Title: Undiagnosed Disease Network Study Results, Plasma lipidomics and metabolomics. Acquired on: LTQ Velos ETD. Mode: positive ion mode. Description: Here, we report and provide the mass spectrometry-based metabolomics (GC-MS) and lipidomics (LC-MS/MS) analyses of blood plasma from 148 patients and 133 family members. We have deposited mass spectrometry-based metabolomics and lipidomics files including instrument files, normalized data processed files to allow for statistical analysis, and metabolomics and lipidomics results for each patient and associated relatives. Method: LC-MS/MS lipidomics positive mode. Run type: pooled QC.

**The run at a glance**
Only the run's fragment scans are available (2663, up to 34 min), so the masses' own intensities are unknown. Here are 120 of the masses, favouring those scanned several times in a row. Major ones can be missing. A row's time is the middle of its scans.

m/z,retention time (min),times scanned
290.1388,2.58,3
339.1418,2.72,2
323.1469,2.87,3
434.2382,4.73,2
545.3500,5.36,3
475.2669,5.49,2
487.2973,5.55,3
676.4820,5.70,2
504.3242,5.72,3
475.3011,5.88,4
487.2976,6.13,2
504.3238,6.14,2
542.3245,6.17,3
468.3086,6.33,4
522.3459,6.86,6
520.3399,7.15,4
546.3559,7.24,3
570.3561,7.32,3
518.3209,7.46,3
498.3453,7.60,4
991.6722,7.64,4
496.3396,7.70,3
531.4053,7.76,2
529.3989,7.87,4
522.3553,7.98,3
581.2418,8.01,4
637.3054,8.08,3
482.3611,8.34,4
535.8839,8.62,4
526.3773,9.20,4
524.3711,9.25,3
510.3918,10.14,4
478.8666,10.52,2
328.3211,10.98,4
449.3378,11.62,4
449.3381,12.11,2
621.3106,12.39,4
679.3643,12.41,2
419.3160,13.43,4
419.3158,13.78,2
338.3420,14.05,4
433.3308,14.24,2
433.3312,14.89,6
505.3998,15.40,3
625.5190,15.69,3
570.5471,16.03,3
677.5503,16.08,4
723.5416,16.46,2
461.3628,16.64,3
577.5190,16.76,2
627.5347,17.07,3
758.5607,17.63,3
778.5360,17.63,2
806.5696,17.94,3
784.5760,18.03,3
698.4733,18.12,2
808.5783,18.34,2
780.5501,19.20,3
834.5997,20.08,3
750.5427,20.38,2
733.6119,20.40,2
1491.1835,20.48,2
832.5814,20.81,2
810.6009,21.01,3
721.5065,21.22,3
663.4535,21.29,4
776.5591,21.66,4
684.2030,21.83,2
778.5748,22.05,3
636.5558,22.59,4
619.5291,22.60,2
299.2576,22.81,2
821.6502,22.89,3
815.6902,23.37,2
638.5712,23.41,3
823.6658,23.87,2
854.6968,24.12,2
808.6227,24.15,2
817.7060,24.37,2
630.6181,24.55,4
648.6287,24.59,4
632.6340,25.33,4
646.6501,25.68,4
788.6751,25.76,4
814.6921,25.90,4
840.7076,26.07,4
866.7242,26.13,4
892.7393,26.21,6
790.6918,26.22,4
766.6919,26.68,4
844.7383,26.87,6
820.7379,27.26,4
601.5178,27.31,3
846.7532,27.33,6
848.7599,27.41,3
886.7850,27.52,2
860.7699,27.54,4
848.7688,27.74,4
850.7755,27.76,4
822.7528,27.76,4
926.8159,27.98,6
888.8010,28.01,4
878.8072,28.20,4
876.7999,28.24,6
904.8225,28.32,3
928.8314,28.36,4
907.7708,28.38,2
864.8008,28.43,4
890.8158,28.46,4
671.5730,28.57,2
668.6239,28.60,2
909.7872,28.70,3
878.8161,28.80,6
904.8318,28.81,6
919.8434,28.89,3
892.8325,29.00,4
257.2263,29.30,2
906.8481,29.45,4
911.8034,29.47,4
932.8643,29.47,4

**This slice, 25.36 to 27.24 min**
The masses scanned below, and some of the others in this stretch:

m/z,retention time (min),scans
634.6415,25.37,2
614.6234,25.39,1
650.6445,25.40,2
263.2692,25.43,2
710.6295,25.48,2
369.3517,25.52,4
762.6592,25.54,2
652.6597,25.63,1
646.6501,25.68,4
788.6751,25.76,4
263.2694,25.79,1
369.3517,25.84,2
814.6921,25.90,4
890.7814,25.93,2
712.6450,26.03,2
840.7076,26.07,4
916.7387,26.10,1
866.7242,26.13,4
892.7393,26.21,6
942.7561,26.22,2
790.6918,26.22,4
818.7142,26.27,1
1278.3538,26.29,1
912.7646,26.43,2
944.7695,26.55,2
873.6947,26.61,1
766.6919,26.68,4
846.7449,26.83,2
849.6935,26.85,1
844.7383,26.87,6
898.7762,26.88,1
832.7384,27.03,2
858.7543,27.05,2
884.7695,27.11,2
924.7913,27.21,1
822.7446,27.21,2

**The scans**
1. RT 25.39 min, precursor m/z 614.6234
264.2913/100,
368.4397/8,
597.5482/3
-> Ion formula probably C42H80NO+. This ion alone may not settle the call. Much of the strong signal is not assigned to this ion.

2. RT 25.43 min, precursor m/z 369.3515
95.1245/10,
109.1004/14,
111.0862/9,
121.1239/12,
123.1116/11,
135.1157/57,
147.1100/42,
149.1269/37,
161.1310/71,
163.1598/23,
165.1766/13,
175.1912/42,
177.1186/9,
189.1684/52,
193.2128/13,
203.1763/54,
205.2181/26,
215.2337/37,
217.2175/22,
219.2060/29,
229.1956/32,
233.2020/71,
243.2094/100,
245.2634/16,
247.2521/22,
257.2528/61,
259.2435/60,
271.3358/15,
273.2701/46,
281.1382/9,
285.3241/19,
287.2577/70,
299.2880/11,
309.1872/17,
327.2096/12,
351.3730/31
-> Ion formula probably C27H45+. A better scan would help confirm this.

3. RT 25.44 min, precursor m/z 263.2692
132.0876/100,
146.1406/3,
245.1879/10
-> Ion formula probably C14H35N2O2+. A better scan would help confirm this. Much of the strong signal is not assigned to this ion.

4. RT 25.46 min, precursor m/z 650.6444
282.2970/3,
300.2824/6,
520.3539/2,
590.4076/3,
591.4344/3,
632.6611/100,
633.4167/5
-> Composition C42H84NO3+; not identified further. A better scan would help confirm this. Much of the strong signal is not assigned to this ion.

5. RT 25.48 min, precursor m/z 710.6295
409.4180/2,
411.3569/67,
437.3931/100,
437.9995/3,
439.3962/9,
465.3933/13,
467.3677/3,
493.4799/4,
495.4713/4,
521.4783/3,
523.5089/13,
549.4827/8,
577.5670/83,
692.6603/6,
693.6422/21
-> Composition C43H84NO6+; not identified further. A better scan would help confirm this.

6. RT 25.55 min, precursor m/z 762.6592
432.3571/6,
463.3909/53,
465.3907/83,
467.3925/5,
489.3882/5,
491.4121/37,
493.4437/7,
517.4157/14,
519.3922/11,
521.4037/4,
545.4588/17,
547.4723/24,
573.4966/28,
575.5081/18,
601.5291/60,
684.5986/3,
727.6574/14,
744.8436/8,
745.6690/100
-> Composition C47H88NO6+; not identified further.

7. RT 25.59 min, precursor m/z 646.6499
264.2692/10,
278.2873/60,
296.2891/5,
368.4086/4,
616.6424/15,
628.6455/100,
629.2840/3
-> Composition C43H84NO2+; not identified further. A better scan would help confirm this.

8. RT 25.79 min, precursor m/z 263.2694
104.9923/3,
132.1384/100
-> Ion formula probably C14H35N2O2+.
Annotated peaks: 132.1384 C7H18NO+ (C7H17NO lost)

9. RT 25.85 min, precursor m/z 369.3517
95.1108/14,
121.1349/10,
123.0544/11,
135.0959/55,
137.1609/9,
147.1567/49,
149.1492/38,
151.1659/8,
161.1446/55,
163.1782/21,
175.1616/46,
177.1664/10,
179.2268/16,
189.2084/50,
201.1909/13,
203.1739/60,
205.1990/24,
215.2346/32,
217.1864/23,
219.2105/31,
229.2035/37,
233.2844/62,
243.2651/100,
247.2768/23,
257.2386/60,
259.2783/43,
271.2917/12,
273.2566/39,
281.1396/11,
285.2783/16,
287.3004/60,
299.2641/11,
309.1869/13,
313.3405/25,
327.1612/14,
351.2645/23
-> Ion formula probably C27H45+. A better scan would help confirm this. Much of the strong signal is not assigned to this ion.

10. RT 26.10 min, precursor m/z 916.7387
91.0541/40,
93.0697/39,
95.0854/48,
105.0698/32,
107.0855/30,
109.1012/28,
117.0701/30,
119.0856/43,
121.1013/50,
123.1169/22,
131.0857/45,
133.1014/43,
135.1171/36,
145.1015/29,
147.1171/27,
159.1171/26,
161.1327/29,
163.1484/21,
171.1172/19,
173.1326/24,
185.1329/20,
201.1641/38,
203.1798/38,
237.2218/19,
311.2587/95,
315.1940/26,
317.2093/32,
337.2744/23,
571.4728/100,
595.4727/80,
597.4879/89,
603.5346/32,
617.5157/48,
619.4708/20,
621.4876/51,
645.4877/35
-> Lipid: TG 56:10 (C59H94O6, [M+NH4]+). Sum composition; the individual chains are not resolved.
Annotated peaks: 91.0541 C7H7+; 93.0697 C7H9+; 95.0854 C7H11+; 105.0698 C8H9+; 107.0855 C8H11+; 109.1012 C8H13+; 117.0701 C9H9+; 119.0856 C9H11+; 121.1013 C9H13+; 123.1169 C9H15+; 131.0857 C10H11+; 133.1014 C10H13+; 135.1171 C10H15+; 145.1015 C11H13+; 147.1171 C11H15+; 159.1171 C12H15+; 161.1327 C12H17+; 163.1484 C12H19+; 171.1172 C13H15+; 173.1326 C13H17+; 185.1329 C14H17+; 201.1641 C15H21+; 203.1798 C15H23+; 237.2218 C16H29O+; 311.2587 C19H35O3+; 337.2744 C21H37O3+; 571.4728 C37H63O4+; 595.4727 C39H63O4+; 597.4879 C39H65O4+; 603.5346 C39H71O4+; 617.5157 C39H69O5+; 619.4708 C41H63O4+; 621.4876 C41H65O4+; 645.4877 C43H65O4+

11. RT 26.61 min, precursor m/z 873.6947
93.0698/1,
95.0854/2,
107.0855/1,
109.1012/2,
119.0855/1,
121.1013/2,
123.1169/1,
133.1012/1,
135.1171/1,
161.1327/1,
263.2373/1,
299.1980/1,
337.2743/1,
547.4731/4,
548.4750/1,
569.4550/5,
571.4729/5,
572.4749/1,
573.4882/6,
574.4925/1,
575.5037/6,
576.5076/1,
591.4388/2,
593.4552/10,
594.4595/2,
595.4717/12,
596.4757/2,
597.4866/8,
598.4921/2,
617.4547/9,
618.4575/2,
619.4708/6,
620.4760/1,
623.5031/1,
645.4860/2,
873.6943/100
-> C55H94NaO6+; most likely C55H94O6 as [M+Na]+. No structure assigned. Class: Glycerolipids.
Annotated peaks: 93.0698 C7H9+; 95.0854 C7H11+; 107.0855 C8H11+; 109.1012 C8H13+; 119.0855 C9H11+; 121.1013 C9H13+; 123.1169 C9H15+; 133.1012 C10H13+; 135.1171 C10H15+; 161.1327 C12H17+; 263.2373 C18H31O+; 299.1980 C18H28NaO2+; 337.2743 C21H37O3+; 547.4731 C35H63O4+; 571.4729 C37H63O4+; 573.4882 C37H65O4+; 575.5037 C37H67O4+; 617.4547 C39H62NaO4+; 645.4860 C41H66NaO4+; 873.6943 precursor

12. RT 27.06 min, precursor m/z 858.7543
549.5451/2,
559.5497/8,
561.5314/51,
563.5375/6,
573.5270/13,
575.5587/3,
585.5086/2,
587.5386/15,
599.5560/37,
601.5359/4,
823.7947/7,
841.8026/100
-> Ion formula probably C54H100NO6+.

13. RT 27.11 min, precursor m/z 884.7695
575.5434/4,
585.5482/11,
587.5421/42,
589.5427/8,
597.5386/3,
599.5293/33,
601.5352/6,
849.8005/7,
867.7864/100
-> Ion formula probably C56H102NO6+. Much of the strong signal is not assigned to this ion.

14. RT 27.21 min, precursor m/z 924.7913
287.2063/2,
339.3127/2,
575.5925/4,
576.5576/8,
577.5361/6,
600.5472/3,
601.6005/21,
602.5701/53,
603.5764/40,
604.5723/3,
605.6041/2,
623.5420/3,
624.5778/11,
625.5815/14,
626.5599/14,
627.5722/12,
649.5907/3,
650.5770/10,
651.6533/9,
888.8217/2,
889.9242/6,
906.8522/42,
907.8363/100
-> Ion formula probably C59H104NO6+. What was isolated is the M+2 isotope of that ion.

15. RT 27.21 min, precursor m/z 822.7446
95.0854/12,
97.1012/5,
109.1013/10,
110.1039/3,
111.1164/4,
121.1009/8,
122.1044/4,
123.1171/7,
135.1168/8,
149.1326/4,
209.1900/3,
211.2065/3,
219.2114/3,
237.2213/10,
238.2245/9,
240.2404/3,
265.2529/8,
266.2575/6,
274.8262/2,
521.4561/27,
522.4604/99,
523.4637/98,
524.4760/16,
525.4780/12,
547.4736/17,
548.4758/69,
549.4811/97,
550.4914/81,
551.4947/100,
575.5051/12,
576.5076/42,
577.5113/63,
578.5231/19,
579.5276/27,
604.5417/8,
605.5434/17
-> Ion formula probably C51H98NO6+. What was isolated is the M+2 isotope of that ion.

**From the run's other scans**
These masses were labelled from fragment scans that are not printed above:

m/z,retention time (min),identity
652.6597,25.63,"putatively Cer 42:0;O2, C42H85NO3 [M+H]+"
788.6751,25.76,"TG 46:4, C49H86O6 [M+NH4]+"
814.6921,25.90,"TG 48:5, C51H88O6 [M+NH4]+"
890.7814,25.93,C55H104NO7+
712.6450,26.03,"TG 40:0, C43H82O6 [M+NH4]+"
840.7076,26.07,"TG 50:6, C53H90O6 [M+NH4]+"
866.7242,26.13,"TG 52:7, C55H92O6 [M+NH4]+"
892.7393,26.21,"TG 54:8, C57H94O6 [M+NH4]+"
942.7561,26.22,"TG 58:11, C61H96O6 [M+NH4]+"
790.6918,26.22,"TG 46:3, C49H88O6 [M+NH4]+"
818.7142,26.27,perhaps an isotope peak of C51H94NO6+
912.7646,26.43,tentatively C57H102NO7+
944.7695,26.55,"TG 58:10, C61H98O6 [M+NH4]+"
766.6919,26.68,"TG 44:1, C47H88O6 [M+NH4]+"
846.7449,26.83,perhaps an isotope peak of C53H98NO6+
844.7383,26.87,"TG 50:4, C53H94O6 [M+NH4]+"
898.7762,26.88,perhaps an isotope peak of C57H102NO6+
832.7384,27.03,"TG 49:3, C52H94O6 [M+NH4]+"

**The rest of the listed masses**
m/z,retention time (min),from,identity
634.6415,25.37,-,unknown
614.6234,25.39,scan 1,tentatively C42H80NO+ (the spectrum may be mixed)
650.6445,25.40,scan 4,probably C42H84NO3+ (the spectrum may be mixed)
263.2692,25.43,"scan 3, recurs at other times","tentatively C14H35N2O2+ (the spectrum may be mixed) (perhaps background, or a peak's tail)"
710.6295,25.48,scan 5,probably C43H84NO6+
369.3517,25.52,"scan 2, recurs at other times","tentatively C27H45+ (perhaps background, or a peak's tail)"
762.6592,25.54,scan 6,probably C47H88NO6+
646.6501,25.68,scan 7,probably C43H84NO2+
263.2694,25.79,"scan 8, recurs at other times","tentatively C14H35N2O2+ (perhaps background, or a peak's tail)"
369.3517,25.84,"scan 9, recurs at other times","tentatively C27H45+ (the spectrum may be mixed) (perhaps background, or a peak's tail)"
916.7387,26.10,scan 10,"TG 56:10, C59H94O6 [M+NH4]+"
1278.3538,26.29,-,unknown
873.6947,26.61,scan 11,probably C55H94O6 [M+Na]+
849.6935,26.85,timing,probably [M+Na]+ of the molecule that gives 844.7383 (TG 50:4)
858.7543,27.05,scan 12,tentatively C54H100NO6+
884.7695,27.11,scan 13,tentatively C56H102NO6+ (the spectrum may be mixed)
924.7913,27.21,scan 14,perhaps an isotope peak of C59H104NO6+
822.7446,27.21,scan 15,perhaps an isotope peak of C51H98NO6+

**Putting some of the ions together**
- At 26.87 min, 2 masses probably come from one molecule, TG 50:4 (C53H94O6): 844.7383 [M+NH4]+ and 849.6935 [M+Na]+.